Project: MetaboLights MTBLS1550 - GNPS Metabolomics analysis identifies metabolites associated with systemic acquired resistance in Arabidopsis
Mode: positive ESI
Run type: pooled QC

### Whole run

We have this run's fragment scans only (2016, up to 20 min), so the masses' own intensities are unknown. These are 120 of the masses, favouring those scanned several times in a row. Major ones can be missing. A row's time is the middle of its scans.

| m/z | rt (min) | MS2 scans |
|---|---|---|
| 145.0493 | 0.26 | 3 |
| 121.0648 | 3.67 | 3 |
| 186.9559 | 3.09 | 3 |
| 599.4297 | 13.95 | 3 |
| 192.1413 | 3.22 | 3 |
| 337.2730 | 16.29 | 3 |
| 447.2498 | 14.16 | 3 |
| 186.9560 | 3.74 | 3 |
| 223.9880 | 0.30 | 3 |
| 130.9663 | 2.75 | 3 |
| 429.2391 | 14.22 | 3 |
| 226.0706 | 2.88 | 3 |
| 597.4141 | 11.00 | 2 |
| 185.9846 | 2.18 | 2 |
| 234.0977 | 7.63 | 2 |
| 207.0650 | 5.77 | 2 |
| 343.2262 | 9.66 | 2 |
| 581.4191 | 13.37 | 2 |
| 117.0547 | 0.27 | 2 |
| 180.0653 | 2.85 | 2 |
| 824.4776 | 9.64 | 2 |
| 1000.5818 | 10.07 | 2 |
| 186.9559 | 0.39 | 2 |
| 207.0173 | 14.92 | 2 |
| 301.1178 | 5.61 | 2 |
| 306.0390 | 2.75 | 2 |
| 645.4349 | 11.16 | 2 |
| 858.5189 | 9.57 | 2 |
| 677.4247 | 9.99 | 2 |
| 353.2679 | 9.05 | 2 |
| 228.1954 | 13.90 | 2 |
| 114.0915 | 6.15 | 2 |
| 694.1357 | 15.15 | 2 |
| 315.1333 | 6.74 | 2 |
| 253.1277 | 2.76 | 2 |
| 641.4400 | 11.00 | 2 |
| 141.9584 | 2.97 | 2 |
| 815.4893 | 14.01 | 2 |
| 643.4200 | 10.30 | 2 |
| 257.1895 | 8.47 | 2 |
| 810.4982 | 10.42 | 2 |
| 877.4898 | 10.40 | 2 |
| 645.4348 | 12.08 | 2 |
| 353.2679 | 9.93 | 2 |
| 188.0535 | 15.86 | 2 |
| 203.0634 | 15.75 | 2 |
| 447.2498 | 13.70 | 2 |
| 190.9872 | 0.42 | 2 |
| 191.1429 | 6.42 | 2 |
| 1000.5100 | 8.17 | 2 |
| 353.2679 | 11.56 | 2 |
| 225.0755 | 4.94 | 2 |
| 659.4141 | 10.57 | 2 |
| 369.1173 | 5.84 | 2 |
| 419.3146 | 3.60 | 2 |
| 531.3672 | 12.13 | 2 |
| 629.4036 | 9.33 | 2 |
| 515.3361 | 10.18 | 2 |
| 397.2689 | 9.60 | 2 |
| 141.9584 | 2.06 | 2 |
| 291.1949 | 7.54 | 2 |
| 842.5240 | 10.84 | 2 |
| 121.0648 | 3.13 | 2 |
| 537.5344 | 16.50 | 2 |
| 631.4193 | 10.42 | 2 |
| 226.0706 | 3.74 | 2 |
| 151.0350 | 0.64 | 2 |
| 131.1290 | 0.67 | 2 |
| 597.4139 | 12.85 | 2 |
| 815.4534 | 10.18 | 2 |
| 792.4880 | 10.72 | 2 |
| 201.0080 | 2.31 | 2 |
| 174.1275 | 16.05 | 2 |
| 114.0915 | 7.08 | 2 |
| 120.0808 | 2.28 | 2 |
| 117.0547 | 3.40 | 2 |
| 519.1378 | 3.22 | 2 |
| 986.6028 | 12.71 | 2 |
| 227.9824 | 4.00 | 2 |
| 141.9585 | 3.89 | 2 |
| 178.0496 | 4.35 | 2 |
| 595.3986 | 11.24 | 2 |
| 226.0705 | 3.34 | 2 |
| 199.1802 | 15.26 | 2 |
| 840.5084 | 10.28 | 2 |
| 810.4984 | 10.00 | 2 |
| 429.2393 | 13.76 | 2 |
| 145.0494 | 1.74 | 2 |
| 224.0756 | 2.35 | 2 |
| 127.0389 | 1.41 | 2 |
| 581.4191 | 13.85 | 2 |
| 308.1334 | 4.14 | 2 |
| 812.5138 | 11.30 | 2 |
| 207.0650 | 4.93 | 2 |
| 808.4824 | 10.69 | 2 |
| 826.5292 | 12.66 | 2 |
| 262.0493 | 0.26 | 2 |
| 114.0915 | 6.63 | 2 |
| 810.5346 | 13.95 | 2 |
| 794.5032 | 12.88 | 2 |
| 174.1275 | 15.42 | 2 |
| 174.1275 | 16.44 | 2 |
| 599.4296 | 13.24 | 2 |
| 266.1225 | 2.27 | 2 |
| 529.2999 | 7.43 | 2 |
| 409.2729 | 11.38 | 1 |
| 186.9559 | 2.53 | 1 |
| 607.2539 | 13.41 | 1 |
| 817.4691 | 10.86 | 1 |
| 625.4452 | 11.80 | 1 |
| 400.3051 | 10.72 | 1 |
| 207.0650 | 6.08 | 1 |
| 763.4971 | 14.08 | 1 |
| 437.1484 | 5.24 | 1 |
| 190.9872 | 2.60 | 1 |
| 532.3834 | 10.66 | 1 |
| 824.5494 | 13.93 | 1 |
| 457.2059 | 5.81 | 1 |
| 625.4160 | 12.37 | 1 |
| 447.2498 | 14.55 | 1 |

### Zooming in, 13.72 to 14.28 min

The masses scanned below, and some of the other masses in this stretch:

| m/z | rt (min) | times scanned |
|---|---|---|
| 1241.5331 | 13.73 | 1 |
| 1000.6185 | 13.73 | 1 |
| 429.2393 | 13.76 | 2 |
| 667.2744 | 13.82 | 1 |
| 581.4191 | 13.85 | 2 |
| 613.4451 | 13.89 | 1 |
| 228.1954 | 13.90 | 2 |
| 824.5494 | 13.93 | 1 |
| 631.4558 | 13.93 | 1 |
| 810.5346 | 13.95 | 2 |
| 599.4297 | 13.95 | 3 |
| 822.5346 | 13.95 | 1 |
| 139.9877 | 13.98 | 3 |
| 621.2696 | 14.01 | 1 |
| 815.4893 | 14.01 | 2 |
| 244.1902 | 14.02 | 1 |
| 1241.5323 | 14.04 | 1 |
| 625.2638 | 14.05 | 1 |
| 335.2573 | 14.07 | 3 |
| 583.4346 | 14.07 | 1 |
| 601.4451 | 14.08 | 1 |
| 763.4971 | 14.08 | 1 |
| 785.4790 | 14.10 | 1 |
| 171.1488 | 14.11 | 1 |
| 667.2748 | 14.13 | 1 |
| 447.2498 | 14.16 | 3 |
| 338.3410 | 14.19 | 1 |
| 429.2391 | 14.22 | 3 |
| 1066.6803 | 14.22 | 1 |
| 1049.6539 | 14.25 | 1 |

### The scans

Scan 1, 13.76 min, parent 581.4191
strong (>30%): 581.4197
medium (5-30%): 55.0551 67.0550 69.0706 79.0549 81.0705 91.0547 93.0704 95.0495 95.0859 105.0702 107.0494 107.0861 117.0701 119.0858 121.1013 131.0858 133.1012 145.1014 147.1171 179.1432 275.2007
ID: Candidate ion formulas, none certain: C37H57O5+ 0.75. Assuming C37H57O5+: peaks explained: 275.2007 C18H27O2+, 179.1432 C12H19O+, 147.1171 C11H15+, 145.1014 C11H13+, 133.1012 C10H13+, 131.0858 C10H11+, 121.1013 C9H13+, 119.0858 C9H11+, 117.0701 C9H9+, 107.0861 C8H11+, 107.0494 C7H7O+, 105.0702 C8H9+, 95.0859 C7H11+, 95.0495 C6H7O+, 93.0704 C7H9+, 91.0547 C7H7+, 81.0705 C6H9+, 79.0549 C6H7+, 69.0706 C5H9+, 67.0550 C5H7+, 55.0551 C4H7+. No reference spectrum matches.

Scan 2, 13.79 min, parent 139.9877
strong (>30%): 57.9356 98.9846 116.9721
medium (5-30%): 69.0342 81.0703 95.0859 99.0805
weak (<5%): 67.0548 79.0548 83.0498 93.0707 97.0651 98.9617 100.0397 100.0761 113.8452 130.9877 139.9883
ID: Formula: undetermined. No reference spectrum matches.

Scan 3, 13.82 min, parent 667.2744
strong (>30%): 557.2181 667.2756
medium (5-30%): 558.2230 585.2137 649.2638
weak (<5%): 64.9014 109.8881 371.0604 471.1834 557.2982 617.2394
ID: Ion formula probably C37H39N4O8+. Likely class: Tetrapyrroles and derivatives. This scan alone may not settle the call.
Annotated peaks: 585.2137 C35H29N4O5+ | 617.2394 C36H33N4O6+ | 667.2756 C37H39N4O8+ precursor

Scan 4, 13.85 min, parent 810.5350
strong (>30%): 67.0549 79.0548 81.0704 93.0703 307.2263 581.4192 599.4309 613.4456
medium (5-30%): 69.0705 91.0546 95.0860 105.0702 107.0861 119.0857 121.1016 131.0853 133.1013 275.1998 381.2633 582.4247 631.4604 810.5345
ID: Ion formula probably C44H76NO12+.
Annotated peaks: 67.0549 C5H7+ | 69.0705 C5H9+ | 79.0548 C6H7+ | 81.0704 C6H9+ | 91.0546 C7H7+ | 93.0703 C7H9+ | 95.0860 C7H11+ | 105.0702 C8H9+ | 107.0861 C8H11+ | 119.0857 C9H11+ | 121.1016 C9H13+ | 131.0853 C10H11+ | 133.1013 C10H13+ | 307.2263 C19H31O3+ | 381.2633 C22H37O5+ | 599.4309 C37H59O6+ | 613.4456 C38H61O6+ | 631.4604 C41H61NO4+• | 810.5345 C44H76NO12+ precursor

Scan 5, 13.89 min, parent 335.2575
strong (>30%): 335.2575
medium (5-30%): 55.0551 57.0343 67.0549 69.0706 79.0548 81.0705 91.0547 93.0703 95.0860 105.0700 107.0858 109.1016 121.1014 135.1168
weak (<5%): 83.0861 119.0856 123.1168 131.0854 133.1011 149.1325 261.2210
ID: Tentatively the lipid MG 18:3 (C21H36O4, [M+H-H2O]+).
Annotated peaks: 55.0551 C4H7+ | 57.0343 C3H5O+ | 67.0549 C5H7+ | 69.0706 C5H9+ | 79.0548 C6H7+ | 81.0705 C6H9+ | 83.0861 C6H11+ | 91.0547 C7H7+ | 93.0703 C7H9+ | 95.0860 C7H11+ | 105.0700 C8H9+ | 107.0858 C8H11+ | 109.1016 C8H13+ | 119.0856 C9H11+ | 121.1014 C9H13+ | 123.1168 C9H15+ | 131.0854 C10H11+ | 133.1011 C10H13+ | 135.1168 C10H15+ | 149.1325 C11H17+ | 261.2210 C18H29O+ | 335.2575 C21H35O3+ precursor

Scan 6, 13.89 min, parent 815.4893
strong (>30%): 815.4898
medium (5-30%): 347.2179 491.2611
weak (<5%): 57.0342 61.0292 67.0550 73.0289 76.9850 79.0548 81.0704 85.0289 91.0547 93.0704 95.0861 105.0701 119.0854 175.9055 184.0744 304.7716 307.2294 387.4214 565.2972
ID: By mass alone: 119.0854 C9H11+, 105.0701 C8H9+, 95.0861 C7H11+, 93.0704 C7H9+, 91.0547 C7H7+, 85.0289 C4H5O2+, 81.0704 C6H9+, 79.0548 C6H7+, 73.0289 C3H5O2+. Formula: undetermined. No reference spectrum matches.

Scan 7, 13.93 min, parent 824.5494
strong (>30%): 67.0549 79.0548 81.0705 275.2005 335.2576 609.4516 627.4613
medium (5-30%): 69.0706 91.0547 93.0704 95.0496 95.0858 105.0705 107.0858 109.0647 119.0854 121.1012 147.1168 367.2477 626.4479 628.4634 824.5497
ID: By mass alone: 147.1168 C11H15+, 121.1012 C9H13+, 119.0854 C9H11+, 109.0647 C7H9O+, 107.0858 C8H11+, 105.0705 C8H9+, 95.0858 C7H11+, 95.0496 C6H7O+, 93.0704 C7H9+, 91.0547 C7H7+, 81.0705 C6H9+, 79.0548 C6H7+. Commonly read as 91.0547 (benzyl or tropylium), though other structures fit. Formula: undetermined. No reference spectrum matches.

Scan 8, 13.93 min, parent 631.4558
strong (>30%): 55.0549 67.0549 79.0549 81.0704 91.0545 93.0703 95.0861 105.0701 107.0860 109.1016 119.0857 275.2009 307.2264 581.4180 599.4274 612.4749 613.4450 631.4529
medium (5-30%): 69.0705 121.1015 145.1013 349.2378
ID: Ion C38H63O7+, likely [M+H]+ of C38H62O7; structure open.
Ranked candidates for C38H62O7 [M+H]+: 0.10 CCCCCCCCCCCCC1=CC(C(=O)O)C2C(=O)C(C(=O)OC)=C(CCCCCCCCCCCC)C2C1C(=O)OC | 0.08 CCCc1cc(C)c(CCCCCCCCC(=O)OCC(CO)OC(=O)CCCCCCCCc2oc(CCC)c(C)c2C)o1 (in silico) | 0.05 CCCc1cc(C)c(CCCCCCCCC(=O)OC(CO)COC(=O)CCCCCCCCc2oc(CCC)c(C)c2C)o1 (in silico) | 0.77 something else
Annotated peaks: 55.0549 C4H7+ | 67.0549 C5H7+ | 69.0705 C5H9+ | 79.0549 C6H7+ | 81.0704 C6H9+ | 91.0545 C7H7+ | 93.0703 C7H9+ | 95.0861 C7H11+ | 105.0701 C8H9+ | 107.0860 C8H11+ | 109.1016 C8H13+ | 119.0857 C9H11+ | 121.1015 C9H13+ | 145.1013 C11H13+ | 275.2009 C18H27O2+ | 307.2264 C19H31O3+ | 349.2378 C21H33O4+ | 631.4529 C38H63O7+ precursor

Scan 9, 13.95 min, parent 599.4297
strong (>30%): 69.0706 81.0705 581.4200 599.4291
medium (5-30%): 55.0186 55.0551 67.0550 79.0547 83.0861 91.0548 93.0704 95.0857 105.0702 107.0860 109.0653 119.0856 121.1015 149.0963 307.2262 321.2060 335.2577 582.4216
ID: Ion formula probably C37H59O6+.
Annotated peaks: 55.0186 C3H3O+ | 55.0551 C4H7+ | 67.0550 C5H7+ | 69.0706 C5H9+ | 79.0547 C6H7+ | 81.0705 C6H9+ | 83.0861 C6H11+ | 91.0548 C7H7+ | 93.0704 C7H9+ | 95.0857 C7H11+ | 105.0702 C8H9+ | 107.0860 C8H11+ | 109.0653 C7H9O+ | 119.0856 C9H11+ | 121.1015 C9H13+ | 149.0963 C10H13O+ | 307.2262 C19H31O3+ | 321.2060 C19H29O4+ | 335.2577 C21H35O3+ | 581.4200 C37H57O5+ | 599.4291 C37H59O6+ precursor

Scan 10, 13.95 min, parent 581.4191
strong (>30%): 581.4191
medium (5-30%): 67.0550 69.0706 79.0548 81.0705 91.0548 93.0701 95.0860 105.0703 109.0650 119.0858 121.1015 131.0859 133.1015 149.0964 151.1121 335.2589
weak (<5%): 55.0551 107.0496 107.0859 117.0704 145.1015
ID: Ion formula probably C37H57O5+. This scan alone may not settle the call.
Annotated peaks: 55.0551 C4H7+ | 67.0550 C5H7+ | 69.0706 C5H9+ | 79.0548 C6H7+ | 81.0705 C6H9+ | 91.0548 C7H7+ | 93.0701 C7H9+ | 95.0860 C7H11+ | 105.0703 C8H9+ | 107.0496 C7H7O+ | 107.0859 C8H11+ | 109.0650 C7H9O+ | 117.0704 C9H9+ | 119.0858 C9H11+ | 121.1015 C9H13+ | 131.0859 C10H11+ | 133.1015 C10H13+ | 145.1015 C11H13+ | 149.0964 C10H13O+ | 151.1121 C10H15O+ | 335.2589 C21H35O3+ | 581.4191 C37H57O5+ precursor

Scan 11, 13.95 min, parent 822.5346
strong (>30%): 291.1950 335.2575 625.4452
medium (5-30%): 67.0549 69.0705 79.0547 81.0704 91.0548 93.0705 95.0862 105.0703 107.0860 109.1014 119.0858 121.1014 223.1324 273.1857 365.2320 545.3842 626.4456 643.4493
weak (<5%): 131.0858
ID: Ion C45H76NO12+, likely [M+NH4]+ of C45H72O12; structure open.
Annotated peaks: 67.0549 C5H7+ | 69.0705 C5H9+ | 79.0547 C6H7+ | 81.0704 C6H9+ | 91.0548 C7H7+ | 93.0705 C7H9+ | 95.0862 C7H11+ | 105.0703 C8H9+ | 107.0860 C8H11+ | 109.1014 C8H13+ | 119.0858 C9H11+ | 121.1014 C9H13+ | 131.0858 C10H11+ | 223.1324 C13H19O3+ | 273.1857 C18H25O2+ | 291.1950 C18H27O3+ | 335.2575 C21H35O3+ | 365.2320 C21H33O5+ | 545.3842 C33H53O6+ | 625.4452 C39H61O6+

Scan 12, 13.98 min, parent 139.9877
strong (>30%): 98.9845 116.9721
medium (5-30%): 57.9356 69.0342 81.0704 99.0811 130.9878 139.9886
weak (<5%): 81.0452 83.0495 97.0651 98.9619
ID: Formula: undetermined. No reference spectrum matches.

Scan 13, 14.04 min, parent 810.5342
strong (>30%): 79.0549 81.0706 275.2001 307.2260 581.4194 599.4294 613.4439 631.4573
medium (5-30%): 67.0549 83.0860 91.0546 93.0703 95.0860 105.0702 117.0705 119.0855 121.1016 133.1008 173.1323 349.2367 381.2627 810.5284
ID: Ion formula probably C44H76NO12+.
Annotated peaks: 67.0549 C5H7+ | 79.0549 C6H7+ | 81.0706 C6H9+ | 83.0860 C6H11+ | 91.0546 C7H7+ | 93.0703 C7H9+ | 95.0860 C7H11+ | 105.0702 C8H9+ | 117.0705 C9H9+ | 119.0855 C9H11+ | 121.1016 C9H13+ | 133.1008 C10H13+ | 173.1323 C13H17+ | 275.2001 C18H27O2+ | 349.2367 C21H33O4+ | 631.4573 C38H63O7+ | 810.5284 C44H76NO12+ precursor

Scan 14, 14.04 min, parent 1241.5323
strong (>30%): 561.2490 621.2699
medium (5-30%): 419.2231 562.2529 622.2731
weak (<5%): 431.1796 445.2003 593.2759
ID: Ion formula probably C72H73N8O12+. Much of the strong signal is not assigned to this ion.

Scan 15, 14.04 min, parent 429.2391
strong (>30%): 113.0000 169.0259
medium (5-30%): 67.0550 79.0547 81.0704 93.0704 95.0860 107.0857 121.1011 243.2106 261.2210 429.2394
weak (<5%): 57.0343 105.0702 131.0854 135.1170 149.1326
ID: Ion formula probably C22H38O6P+. Another ion of the same compound would help confirm this.
Annotated peaks: 57.0343 C3H5O+ | 67.0550 C5H7+ | 79.0547 C6H7+ | 81.0704 C6H9+ | 93.0704 C7H9+ | 95.0860 C7H11+ | 107.0857 C8H11+ | 113.0000 CH6O4P+ | 121.1011 C9H13+ | 169.0259 C4H10O5P+ | 243.2106 C18H27+ | 261.2210 C18H29O+ | 429.2394 C22H38O6P+ precursor

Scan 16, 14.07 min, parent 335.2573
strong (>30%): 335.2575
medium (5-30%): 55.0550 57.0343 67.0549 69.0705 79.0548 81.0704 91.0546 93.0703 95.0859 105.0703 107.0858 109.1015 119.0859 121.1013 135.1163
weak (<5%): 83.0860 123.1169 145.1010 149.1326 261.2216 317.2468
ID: Tentatively the lipid MG 18:3 (C21H36O4, [M+H-H2O]+).
Annotated peaks: 55.0550 C4H7+ | 57.0343 C3H5O+ | 67.0549 C5H7+ | 69.0705 C5H9+ | 79.0548 C6H7+ | 81.0704 C6H9+ | 83.0860 C6H11+ | 91.0546 C7H7+ | 93.0703 C7H9+ | 95.0859 C7H11+ | 105.0703 C8H9+ | 107.0858 C8H11+ | 109.1015 C8H13+ | 119.0859 C9H11+ | 121.1013 C9H13+ | 123.1169 C9H15+ | 135.1163 C10H15+ | 145.1010 C11H13+ | 149.1326 C11H17+ | 261.2216 C18H29O+ | 335.2575 C21H35O3+ precursor

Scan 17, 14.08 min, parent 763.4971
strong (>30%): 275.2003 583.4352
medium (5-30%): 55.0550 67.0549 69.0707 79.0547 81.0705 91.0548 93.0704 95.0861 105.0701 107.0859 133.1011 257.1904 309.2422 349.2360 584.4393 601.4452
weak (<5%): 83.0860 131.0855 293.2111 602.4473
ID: Losses from the precursor: C6H10O5 to 601.4452, C6H12O6 to 583.4352. By mass alone: 133.1011 C10H13+, 107.0859 C8H11+, 105.0701 C8H9+, 95.0861 C7H11+, 93.0704 C7H9+, 91.0548 C7H7+, 81.0705 C6H9+, 79.0547 C6H7+. Formula: undetermined. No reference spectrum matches.

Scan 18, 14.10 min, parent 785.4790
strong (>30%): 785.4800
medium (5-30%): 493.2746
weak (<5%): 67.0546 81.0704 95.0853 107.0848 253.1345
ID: By mass alone: 95.0853 C7H11+, 81.0704 C6H9+, 67.0546 C5H7+. Formula: undetermined. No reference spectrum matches.

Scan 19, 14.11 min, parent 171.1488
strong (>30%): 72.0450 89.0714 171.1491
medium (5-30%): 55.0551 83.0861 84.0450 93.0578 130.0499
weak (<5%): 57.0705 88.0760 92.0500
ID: Ion C9H19N2O+, likely [M+H]+ of C9H18N2O; structure open.
Ranked candidates for C9H18N2O [M+H]+: 0.27 3-Cyclohexyl-1,1-dimethylurea, CN(C)C(=O)NC1CCCCC1 | 0.73 something else
Annotated peaks: 55.0551 C4H7+ | 57.0705 C4H9+ | 72.0450 C3H6NO+ | 83.0861 C6H11+ | 84.0450 C4H6NO+ | 88.0760 C4H10NO+ | 89.0714 C3H9N2O+ | 92.0500 C6H6N+ | 93.0578 C6H7N+• | 171.1491 C9H19N2O+ precursor

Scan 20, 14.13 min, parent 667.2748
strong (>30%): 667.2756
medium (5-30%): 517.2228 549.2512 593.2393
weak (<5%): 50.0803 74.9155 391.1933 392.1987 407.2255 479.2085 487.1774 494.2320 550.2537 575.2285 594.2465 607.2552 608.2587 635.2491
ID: Ion formula probably C37H39N4O8+. This spectrum alone may not be enough to confirm it.
Annotated peaks: 549.2512 C33H33N4O4+ | 575.2285 C34H31N4O5+ | 593.2393 C34H33N4O6+ | 607.2552 C35H35N4O6+ | 635.2491 C36H35N4O7+ | 667.2756 C37H39N4O8+ precursor

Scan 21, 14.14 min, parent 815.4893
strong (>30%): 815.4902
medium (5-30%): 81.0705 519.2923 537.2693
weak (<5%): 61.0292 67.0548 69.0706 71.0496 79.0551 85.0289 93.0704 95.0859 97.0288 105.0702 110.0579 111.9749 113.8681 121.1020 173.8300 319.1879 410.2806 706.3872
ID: By mass alone: 105.0702 C8H9+, 97.0288 C5H5O2+, 95.0859 C7H11+, 93.0704 C7H9+, 85.0289 C4H5O2+, 81.0705 C6H9+, 71.0496 C4H7O+, 67.0548 C5H7+. Formula: undetermined. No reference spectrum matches.

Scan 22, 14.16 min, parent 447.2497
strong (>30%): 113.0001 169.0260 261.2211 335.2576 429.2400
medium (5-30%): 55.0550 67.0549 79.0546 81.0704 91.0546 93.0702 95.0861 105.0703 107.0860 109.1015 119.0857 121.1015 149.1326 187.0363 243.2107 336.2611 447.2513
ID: Ion C22H40O7P+, likely [M+H]+ of C22H39O7P; structure open. Likely class: Glycerophospholipids.
Ranked candidates for C22H39O7P [M+H]+: 0.14 CCC=CCC=CCC=CCCCCCCCC(=O)OCC(O)COP(=O)(O)OC (in silico) | 0.04 CCC=CCC=CCC=CCCCCCCCC(=O)OC(CO)COP(=O)(O)OC (in silico) | 0.82 something else
Annotated peaks: 55.0550 C4H7+ | 67.0549 C5H7+ | 79.0546 C6H7+ | 81.0704 C6H9+ | 91.0546 C7H7+ | 93.0702 C7H9+ | 95.0861 C7H11+ | 105.0703 C8H9+ | 107.0860 C8H11+ | 109.1015 C8H13+ | 113.0001 CH6O4P+ | 119.0857 C9H11+ | 121.1015 C9H13+ | 149.1326 C11H17+ | 169.0260 C4H10O5P+ | 187.0363 C4H12O6P+ | 243.2107 C18H27+ | 261.2211 C18H29O+ | 335.2576 C21H35O3+ | 429.2400 C22H38O6P+ | 447.2513 C22H40O7P+ precursor

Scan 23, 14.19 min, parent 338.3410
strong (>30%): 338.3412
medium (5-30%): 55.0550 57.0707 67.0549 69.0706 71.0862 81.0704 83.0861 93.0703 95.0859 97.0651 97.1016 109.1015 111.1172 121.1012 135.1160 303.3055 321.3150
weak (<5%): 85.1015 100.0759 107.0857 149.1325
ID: Ion C22H44NO+, likely [M+H]+ of C22H43NO; structure open. Likely class: Fatty Acyls.
Annotated peaks: 55.0550 C4H7+ | 57.0707 C4H9+ | 67.0549 C5H7+ | 69.0706 C5H9+ | 71.0862 C5H11+ | 81.0704 C6H9+ | 83.0861 C6H11+ | 85.1015 C6H13+ | 93.0703 C7H9+ | 95.0859 C7H11+ | 97.0651 C6H9O+ | 97.1016 C7H13+ | 100.0759 C5H10NO+ | 107.0857 C8H11+ | 109.1015 C8H13+ | 111.1172 C8H15+ | 121.1012 C9H13+ | 149.1325 C11H17+ | 303.3055 C22H39+ | 321.3150 C22H41O+ | 338.3412 C22H44NO+ precursor

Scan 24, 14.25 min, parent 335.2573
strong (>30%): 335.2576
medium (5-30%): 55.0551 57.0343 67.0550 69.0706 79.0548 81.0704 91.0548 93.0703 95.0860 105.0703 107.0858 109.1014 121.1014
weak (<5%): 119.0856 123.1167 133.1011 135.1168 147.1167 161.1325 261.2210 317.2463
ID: Tentatively the lipid MG 18:3 (C21H36O4, [M+H-H2O]+).
Annotated peaks: 55.0551 C4H7+ | 57.0343 C3H5O+ | 67.0550 C5H7+ | 69.0706 C5H9+ | 79.0548 C6H7+ | 81.0704 C6H9+ | 91.0548 C7H7+ | 93.0703 C7H9+ | 95.0860 C7H11+ | 105.0703 C8H9+ | 107.0858 C8H11+ | 109.1014 C8H13+ | 119.0856 C9H11+ | 121.1014 C9H13+ | 123.1167 C9H15+ | 133.1011 C10H13+ | 135.1168 C10H15+ | 147.1167 C11H15+ | 161.1325 C12H17+ | 261.2210 C18H29O+ | 335.2576 C21H35O3+ precursor

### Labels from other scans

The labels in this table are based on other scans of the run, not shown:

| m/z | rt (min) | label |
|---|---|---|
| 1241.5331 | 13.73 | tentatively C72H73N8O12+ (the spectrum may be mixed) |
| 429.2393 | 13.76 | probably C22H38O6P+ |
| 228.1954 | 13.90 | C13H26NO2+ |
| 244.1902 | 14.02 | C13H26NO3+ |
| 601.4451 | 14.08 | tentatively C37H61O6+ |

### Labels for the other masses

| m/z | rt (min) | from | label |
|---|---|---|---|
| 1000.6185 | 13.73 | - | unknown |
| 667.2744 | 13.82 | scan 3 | tentatively C37H39N4O8+ |
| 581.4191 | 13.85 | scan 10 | tentatively C37H57O5+ |
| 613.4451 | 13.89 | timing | probably [M+H-H2O]+ of the molecule that gives 631.4558 (C38H62O7) |
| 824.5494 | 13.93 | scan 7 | unknown |
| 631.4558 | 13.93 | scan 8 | probably C38H62O7 [M+H]+ |
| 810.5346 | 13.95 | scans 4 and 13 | tentatively C44H76NO12+ |
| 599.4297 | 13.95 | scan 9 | tentatively C37H59O6+ |
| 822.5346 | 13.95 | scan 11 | probably C45H72O12 [M+NH4]+ |
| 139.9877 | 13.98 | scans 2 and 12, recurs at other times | unknown (perhaps background, or a peak's tail) |
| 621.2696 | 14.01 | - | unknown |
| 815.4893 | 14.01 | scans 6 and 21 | unknown |
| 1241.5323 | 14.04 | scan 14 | tentatively C72H73N8O12+ (the spectrum may be mixed) |
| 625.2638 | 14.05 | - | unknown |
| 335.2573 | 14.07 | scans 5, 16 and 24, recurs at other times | tentatively MG 18:3, C21H36O4 [M+H-H2O]+ (perhaps background, or a peak's tail) |
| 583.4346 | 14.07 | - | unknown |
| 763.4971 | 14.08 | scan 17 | unknown |
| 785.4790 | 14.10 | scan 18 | unknown |
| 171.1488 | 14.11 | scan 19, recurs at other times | probably C9H18N2O [M+H]+ (perhaps background, or a peak's tail) |
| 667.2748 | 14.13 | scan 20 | tentatively C37H39N4O8+ |
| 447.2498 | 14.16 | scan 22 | probably C22H39O7P [M+H]+ |
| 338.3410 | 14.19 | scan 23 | probably C22H43NO [M+H]+ |
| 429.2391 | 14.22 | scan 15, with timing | probably [M+H-H2O]+ of the molecule that gives 447.2498 (C22H39O7P) |
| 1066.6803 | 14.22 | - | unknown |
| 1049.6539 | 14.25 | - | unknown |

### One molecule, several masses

- At 13.93 min, 2 masses probably come from one molecule, C38H62O7: 631.4558 [M+H]+ and 613.4451 [M+H-H2O]+.
- At 14.16 min, 2 masses probably come from one molecule, C22H39O7P: 447.2498 [M+H]+ and 429.2391 [M+H-H2O]+.